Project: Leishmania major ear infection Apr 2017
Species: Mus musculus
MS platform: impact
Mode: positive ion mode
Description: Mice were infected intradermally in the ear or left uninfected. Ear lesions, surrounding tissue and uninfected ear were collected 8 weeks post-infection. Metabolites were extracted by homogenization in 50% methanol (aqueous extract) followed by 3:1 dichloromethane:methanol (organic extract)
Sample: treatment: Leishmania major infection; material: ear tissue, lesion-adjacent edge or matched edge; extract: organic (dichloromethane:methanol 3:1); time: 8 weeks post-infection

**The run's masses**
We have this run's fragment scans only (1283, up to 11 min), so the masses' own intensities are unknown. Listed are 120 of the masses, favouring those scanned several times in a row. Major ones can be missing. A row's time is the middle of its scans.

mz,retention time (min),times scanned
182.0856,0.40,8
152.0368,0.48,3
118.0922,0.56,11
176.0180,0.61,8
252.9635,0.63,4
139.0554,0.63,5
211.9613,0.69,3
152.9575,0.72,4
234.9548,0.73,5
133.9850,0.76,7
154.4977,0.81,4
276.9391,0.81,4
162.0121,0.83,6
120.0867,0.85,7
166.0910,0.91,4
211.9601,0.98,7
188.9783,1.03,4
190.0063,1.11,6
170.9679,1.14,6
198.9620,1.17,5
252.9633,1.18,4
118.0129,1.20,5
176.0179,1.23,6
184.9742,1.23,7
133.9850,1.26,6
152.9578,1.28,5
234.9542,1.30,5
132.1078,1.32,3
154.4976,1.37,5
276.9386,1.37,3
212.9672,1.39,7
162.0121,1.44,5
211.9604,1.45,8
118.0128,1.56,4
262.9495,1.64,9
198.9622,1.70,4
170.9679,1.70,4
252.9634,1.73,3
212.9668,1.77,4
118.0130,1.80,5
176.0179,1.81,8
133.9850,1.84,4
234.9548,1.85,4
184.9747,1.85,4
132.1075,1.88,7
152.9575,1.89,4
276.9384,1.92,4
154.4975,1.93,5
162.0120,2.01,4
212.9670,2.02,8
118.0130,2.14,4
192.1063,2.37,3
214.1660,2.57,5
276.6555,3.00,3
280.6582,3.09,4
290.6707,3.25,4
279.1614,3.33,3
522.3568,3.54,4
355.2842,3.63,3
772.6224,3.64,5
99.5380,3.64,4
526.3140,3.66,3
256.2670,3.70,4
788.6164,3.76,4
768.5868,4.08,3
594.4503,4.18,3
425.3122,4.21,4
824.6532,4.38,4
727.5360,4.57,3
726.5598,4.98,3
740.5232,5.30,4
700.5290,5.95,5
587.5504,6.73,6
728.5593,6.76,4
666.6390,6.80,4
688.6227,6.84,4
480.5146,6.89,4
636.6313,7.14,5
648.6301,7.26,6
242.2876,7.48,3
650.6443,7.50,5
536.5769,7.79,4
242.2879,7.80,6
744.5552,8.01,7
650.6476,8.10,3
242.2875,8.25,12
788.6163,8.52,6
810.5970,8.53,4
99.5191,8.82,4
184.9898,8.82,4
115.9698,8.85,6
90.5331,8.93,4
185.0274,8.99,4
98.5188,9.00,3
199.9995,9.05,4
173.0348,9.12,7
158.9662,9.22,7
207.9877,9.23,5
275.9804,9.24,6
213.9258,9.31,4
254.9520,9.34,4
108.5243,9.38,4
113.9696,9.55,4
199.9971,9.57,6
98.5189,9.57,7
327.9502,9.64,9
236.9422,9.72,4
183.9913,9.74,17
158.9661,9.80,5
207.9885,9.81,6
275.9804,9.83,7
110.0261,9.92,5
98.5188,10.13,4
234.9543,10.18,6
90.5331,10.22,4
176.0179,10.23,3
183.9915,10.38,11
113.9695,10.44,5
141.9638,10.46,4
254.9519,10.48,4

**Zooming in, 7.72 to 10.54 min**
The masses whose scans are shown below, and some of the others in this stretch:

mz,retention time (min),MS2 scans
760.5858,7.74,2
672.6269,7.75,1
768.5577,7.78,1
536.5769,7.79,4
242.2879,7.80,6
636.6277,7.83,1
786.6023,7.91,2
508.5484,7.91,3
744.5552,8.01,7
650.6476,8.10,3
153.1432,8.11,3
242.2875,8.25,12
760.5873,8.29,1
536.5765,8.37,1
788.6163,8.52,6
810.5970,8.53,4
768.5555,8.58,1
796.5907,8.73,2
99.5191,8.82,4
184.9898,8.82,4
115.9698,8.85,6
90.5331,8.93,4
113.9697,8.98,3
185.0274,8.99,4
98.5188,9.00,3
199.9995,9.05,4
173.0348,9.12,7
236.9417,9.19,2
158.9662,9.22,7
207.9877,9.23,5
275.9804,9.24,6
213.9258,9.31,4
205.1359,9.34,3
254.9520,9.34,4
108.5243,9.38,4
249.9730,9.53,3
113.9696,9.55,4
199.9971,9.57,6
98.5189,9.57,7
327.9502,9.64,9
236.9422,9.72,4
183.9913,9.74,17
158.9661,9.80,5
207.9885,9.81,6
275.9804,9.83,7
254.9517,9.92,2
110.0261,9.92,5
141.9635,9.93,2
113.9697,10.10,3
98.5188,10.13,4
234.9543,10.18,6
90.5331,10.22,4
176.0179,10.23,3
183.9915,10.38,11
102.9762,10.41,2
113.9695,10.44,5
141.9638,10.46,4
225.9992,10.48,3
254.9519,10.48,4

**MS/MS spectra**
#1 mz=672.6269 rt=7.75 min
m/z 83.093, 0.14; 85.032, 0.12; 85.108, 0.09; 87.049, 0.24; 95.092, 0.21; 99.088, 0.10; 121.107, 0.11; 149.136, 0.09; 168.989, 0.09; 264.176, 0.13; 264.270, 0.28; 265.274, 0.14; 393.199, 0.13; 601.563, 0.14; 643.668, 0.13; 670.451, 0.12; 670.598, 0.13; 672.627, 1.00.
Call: Tentative composition C42H83NNaO3+. Another ion of the same compound would help confirm this.

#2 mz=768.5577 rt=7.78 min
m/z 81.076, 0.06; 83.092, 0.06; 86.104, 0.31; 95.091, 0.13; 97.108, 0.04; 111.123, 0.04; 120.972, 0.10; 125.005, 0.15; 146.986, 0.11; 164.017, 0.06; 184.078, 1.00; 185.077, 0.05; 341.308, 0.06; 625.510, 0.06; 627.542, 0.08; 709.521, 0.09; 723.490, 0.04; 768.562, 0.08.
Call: Peaks explained: 709.521 C41H74O7P+, 146.986 C4H4O4P+. Tentative composition C43H79NO8P+. Some main peaks are unassigned, so the spectrum may be mixed.

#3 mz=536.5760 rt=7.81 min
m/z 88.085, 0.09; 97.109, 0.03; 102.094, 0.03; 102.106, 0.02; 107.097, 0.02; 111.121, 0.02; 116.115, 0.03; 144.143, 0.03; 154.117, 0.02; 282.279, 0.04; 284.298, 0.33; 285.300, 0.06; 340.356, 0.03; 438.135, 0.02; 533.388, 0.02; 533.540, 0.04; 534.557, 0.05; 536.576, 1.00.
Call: Fragment formulas: 340.356 C22H46NO+, 284.298 C18H38NO+, 282.279 C18H36NO+. Likely formula C36H73NO ([M+H]+, ion C36H74NO+).
Candidates for C36H73NO [M+H]+, with the chance of each:
  N-octadecyloctadecanamide, CCCCCCCCCCCCCCCCCCNC(=O)CCCCCCCCCCCCCCCCC 43%
  16-methyl-N-(16-methylheptadecyl)heptadecanamide, CC(C)CCCCCCCCCCCCCCCNC(=O)CCCCCCCCCCCCCCC(C)C 4%
  none of these 53%

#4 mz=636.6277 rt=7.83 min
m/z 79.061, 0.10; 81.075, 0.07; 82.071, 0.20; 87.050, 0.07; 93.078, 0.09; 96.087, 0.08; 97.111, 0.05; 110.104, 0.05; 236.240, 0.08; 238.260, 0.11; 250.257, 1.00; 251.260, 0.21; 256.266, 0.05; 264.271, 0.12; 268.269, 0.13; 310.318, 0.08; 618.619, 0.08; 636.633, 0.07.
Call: Composition C41H82NO3+; not identified further. This scan alone may not settle the call. Some main peaks are unassigned, so the spectrum may be mixed.

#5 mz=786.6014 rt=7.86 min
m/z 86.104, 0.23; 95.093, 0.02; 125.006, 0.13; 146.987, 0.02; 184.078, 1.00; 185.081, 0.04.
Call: Composition C44H85NO8P+; not identified further. This scan alone may not settle the call. Some main peaks are unassigned, so the spectrum may be mixed.

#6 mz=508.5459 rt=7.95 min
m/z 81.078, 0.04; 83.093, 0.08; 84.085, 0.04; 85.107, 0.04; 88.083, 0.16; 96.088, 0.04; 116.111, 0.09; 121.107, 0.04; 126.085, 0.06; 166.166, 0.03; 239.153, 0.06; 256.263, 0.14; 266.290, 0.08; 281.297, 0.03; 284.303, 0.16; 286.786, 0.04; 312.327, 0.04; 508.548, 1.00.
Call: Tentative composition C34H70NO+. This scan alone may not settle the call.

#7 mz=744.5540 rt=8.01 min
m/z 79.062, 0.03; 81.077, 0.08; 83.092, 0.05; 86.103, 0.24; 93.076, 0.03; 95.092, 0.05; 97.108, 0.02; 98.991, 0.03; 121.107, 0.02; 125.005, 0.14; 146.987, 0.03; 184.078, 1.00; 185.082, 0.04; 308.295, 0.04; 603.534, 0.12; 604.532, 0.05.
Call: Fragments: 604.532 C38H70NO4+, 184.078 C12H10NO+. Composition C41H79NO8P+; not identified further.

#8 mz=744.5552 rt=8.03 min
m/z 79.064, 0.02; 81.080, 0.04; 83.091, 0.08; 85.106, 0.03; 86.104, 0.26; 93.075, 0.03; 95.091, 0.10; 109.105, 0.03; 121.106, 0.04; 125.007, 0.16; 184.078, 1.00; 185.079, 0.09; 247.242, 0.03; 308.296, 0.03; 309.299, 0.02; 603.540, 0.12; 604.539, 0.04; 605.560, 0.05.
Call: Composition C41H79NO8P+; not identified further. Likely class: Glycerophospholipids.

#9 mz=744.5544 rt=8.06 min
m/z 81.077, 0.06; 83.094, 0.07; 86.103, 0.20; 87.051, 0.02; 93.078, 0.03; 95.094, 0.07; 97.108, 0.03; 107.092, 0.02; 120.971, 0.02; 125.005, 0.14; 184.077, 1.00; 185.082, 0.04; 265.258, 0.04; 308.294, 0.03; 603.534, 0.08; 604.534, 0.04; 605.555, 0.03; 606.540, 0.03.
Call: Composition C41H79NO8P+; not identified further. Likely class: Glycerophospholipids.

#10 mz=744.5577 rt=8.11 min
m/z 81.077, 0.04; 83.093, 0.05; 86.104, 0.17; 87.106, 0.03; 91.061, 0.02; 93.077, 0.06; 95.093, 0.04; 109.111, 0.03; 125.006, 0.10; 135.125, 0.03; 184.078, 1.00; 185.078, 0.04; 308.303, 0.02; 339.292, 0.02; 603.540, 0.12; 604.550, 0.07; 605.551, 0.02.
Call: Peaks explained: 603.540 C39H71O4+, 184.078 C12H10NO+. Composition C41H79NO8P+; not identified further. Likely class: Glycerophospholipids.

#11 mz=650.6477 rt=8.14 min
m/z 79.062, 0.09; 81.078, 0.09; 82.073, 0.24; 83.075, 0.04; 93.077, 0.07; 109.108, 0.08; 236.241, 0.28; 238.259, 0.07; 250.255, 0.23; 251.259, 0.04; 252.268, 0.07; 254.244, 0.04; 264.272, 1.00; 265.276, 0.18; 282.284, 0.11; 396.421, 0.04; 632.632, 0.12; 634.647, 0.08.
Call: Assigned ions: 632.632 C42H82NO2+, 264.272 C18H34N+, 252.268 C17H34N+, 250.255 C17H32N+. Fragments are those of a ceramide. Mass fits Cer 18:1;O2/24:0, C42H83NO3, as [M+H]+.

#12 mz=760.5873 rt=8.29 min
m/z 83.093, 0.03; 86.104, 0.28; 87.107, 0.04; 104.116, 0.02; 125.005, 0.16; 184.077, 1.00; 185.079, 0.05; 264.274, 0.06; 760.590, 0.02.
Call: Likely formula C42H82NO8P ([M+H]+, ion C42H83NO8P+). This scan alone may not settle the call.

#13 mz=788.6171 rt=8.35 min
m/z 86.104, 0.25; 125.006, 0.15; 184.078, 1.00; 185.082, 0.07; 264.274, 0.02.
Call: Likely formula C44H86NO8P ([M+H]+, ion C44H87NO8P+). Likely class: Glycerophospholipids.

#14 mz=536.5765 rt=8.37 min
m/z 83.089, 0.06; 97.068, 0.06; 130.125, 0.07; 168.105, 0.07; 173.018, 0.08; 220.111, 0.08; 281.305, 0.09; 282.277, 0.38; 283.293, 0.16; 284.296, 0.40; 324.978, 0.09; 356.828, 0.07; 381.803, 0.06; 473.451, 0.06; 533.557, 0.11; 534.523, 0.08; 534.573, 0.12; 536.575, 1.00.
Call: Assigned ions: 284.296 C18H38NO+, 130.125 C7H16NO+. Tentative composition C36H74NO+.

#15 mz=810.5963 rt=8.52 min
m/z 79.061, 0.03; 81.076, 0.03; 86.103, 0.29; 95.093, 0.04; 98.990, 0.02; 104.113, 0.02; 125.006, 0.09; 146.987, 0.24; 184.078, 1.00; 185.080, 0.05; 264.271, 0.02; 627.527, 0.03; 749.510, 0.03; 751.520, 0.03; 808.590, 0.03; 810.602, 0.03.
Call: Appears at about the same time as scan 13, and the two masses fit one molecule, C44H86NO8P, as [M+H]+ there and [M+Na]+ here. From this scan alone: Likely the lipid PC 38:4 (C46H84NO8P, [M+H]+).

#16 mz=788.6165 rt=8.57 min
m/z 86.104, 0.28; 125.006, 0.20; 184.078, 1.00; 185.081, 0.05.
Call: Likely formula C44H86NO8P ([M+H]+, ion C44H87NO8P+).

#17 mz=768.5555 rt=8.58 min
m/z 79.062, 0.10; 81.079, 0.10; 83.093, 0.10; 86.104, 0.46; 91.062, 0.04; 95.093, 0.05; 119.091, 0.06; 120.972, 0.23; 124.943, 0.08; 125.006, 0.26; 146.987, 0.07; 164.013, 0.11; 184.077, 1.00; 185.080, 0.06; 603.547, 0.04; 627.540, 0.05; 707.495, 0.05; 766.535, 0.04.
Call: Assigned product ions: 627.540 C41H71O4+, 184.077 C12H10NO+. Tentative composition C43H79NO8P+.

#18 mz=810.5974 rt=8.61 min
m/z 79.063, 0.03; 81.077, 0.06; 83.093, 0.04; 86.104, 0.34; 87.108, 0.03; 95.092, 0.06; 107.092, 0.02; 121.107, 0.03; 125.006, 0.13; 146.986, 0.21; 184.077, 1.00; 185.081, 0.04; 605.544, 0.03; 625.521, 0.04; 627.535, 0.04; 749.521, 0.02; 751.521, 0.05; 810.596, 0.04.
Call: This mass peaks at the same time as that of scan 13, and the two masses fit one molecule, C44H86NO8P, as [M+H]+ there and [M+Na]+ here. The ion is then C44H86NNaO8P+.

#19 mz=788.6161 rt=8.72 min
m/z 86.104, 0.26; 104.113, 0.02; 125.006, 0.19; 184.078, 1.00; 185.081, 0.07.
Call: Likely formula C44H86NO8P ([M+H]+, ion C44H87NO8P+).

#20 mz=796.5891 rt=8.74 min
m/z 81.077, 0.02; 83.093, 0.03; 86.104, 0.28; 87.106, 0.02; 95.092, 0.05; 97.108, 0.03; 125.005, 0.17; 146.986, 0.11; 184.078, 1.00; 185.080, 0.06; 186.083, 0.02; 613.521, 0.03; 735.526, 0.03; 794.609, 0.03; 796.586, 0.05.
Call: Tentative composition C45H83NO8P+.

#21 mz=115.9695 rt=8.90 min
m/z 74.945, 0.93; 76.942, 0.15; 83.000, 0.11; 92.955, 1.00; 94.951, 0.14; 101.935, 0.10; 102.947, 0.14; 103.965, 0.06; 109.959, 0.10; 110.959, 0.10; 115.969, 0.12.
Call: Likely inorganic or metal-containing ion.

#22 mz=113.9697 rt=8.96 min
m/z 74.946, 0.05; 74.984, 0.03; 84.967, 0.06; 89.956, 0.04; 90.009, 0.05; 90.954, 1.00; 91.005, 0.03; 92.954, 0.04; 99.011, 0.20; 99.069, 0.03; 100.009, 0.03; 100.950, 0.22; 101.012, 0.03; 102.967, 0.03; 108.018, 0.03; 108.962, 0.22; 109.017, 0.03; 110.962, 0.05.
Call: Likely inorganic or metal-containing ion. This scan alone may not settle the call.

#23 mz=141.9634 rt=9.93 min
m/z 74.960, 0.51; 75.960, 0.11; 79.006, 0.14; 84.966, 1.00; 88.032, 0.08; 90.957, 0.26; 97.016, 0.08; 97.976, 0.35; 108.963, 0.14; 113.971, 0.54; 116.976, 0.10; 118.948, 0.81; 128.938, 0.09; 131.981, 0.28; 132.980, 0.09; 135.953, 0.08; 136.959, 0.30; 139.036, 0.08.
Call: Likely inorganic or metal-containing ion.

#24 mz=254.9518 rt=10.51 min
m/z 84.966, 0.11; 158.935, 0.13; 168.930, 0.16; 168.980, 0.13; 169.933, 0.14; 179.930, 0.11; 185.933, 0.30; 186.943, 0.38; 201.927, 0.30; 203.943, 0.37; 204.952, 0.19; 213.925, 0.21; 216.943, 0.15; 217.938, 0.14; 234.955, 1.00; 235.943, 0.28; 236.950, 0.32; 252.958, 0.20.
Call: Likely inorganic or metal-containing ion. This scan alone may not settle the call.

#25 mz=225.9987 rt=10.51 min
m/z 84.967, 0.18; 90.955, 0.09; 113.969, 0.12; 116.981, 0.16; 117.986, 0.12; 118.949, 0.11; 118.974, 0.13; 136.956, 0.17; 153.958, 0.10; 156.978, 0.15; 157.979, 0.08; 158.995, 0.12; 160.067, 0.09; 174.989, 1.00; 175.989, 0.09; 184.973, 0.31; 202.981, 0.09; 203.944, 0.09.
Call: Candidate ion formulas, none certain: C9H8NO2S2+ 0.38.

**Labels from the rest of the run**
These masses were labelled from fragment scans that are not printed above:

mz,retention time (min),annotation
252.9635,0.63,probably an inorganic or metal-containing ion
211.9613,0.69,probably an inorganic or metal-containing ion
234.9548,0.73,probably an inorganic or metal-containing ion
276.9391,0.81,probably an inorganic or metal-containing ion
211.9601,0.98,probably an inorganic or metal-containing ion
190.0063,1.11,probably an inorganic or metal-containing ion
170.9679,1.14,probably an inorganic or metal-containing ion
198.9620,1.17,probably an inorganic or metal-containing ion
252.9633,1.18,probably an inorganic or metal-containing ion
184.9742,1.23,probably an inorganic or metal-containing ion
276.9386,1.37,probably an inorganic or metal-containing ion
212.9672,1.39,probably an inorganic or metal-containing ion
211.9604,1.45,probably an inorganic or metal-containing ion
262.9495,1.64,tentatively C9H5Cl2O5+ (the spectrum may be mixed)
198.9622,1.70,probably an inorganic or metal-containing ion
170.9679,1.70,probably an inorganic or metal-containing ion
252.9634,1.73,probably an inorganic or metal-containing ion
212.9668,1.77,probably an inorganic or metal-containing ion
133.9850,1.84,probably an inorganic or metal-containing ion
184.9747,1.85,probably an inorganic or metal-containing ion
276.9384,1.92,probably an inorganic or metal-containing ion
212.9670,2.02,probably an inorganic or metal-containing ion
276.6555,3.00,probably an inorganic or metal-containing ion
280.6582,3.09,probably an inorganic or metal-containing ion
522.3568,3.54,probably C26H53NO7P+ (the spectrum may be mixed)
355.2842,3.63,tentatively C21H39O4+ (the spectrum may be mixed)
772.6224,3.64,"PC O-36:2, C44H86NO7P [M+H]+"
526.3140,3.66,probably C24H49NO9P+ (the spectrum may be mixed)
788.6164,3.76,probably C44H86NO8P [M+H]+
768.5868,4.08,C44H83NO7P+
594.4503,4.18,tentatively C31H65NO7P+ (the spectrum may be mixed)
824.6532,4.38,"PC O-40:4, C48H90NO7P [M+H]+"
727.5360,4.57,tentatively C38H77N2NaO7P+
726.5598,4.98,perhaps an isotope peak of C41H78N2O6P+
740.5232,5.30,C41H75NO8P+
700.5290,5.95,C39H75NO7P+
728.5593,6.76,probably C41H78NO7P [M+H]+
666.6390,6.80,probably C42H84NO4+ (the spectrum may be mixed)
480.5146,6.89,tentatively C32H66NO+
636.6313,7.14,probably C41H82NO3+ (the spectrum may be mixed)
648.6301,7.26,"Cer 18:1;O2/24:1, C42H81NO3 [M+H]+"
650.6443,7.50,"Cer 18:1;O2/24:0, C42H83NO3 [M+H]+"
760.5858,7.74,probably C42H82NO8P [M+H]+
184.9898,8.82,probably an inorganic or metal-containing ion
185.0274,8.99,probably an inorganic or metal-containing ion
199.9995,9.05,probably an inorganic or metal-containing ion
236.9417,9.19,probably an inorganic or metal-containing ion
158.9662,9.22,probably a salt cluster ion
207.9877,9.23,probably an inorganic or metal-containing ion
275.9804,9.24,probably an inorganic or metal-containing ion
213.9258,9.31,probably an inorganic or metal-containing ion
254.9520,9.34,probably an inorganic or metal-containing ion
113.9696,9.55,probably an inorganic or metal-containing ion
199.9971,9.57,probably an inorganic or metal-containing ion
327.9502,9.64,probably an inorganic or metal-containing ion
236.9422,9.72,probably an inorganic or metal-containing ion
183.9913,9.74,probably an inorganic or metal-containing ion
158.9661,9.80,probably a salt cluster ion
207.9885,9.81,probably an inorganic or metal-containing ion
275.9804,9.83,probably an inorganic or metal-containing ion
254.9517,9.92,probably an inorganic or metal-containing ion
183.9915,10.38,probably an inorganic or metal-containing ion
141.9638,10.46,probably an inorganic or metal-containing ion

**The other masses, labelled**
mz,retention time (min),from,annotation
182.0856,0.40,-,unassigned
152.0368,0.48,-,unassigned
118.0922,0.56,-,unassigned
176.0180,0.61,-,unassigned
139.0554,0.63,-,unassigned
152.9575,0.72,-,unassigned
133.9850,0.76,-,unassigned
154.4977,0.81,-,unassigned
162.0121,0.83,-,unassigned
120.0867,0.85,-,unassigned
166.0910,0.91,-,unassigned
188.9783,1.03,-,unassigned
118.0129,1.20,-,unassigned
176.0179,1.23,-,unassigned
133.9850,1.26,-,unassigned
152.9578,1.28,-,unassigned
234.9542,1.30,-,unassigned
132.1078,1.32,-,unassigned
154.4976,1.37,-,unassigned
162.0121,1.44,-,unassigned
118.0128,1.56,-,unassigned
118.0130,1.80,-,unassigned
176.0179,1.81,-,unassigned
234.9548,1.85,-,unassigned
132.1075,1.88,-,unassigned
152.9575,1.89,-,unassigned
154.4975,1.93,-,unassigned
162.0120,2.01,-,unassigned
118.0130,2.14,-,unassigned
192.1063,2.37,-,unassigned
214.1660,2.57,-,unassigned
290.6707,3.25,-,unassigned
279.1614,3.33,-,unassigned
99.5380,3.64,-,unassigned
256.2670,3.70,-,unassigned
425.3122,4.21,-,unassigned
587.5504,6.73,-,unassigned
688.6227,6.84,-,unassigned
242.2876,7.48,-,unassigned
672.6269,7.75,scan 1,tentatively C42H83NNaO3+
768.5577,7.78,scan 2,tentatively C43H79NO8P+ (the spectrum may be mixed)
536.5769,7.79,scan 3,probably C36H73NO [M+H]+
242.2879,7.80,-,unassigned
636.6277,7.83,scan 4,probably C41H82NO3+ (the spectrum may be mixed)
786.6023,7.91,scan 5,probably C44H85NO8P+ (the spectrum may be mixed)
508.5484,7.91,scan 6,tentatively C34H70NO+
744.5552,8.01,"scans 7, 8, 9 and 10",C41H79NO8P+
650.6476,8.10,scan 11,"Cer 18:1;O2/24:0, C42H83NO3 [M+H]+"
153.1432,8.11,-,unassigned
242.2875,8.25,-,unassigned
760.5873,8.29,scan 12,probably C42H82NO8P [M+H]+
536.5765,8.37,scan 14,tentatively C36H74NO+
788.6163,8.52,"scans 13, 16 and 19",probably C44H86NO8P [M+H]+
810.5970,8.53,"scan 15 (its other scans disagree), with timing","likely PC 38:4, C46H84NO8P [M+H]+, though it may just be [M+Na]+ of the molecule that gives 788.6163 (C44H86NO8P)"
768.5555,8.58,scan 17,tentatively C43H79NO8P+
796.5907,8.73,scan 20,tentatively C45H83NO8P+
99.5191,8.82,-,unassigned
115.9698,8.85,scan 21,probably an inorganic or metal-containing ion
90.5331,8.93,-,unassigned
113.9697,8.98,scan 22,probably an inorganic or metal-containing ion
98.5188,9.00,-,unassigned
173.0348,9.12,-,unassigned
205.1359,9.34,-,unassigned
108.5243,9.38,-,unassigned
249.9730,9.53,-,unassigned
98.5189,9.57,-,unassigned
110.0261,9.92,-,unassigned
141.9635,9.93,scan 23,probably an inorganic or metal-containing ion
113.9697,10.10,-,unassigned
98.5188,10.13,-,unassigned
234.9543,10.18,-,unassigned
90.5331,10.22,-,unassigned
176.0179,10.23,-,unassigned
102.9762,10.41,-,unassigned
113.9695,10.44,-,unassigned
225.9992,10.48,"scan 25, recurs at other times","unassigned (perhaps background, or a peak's tail)"
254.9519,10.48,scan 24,probably an inorganic or metal-containing ion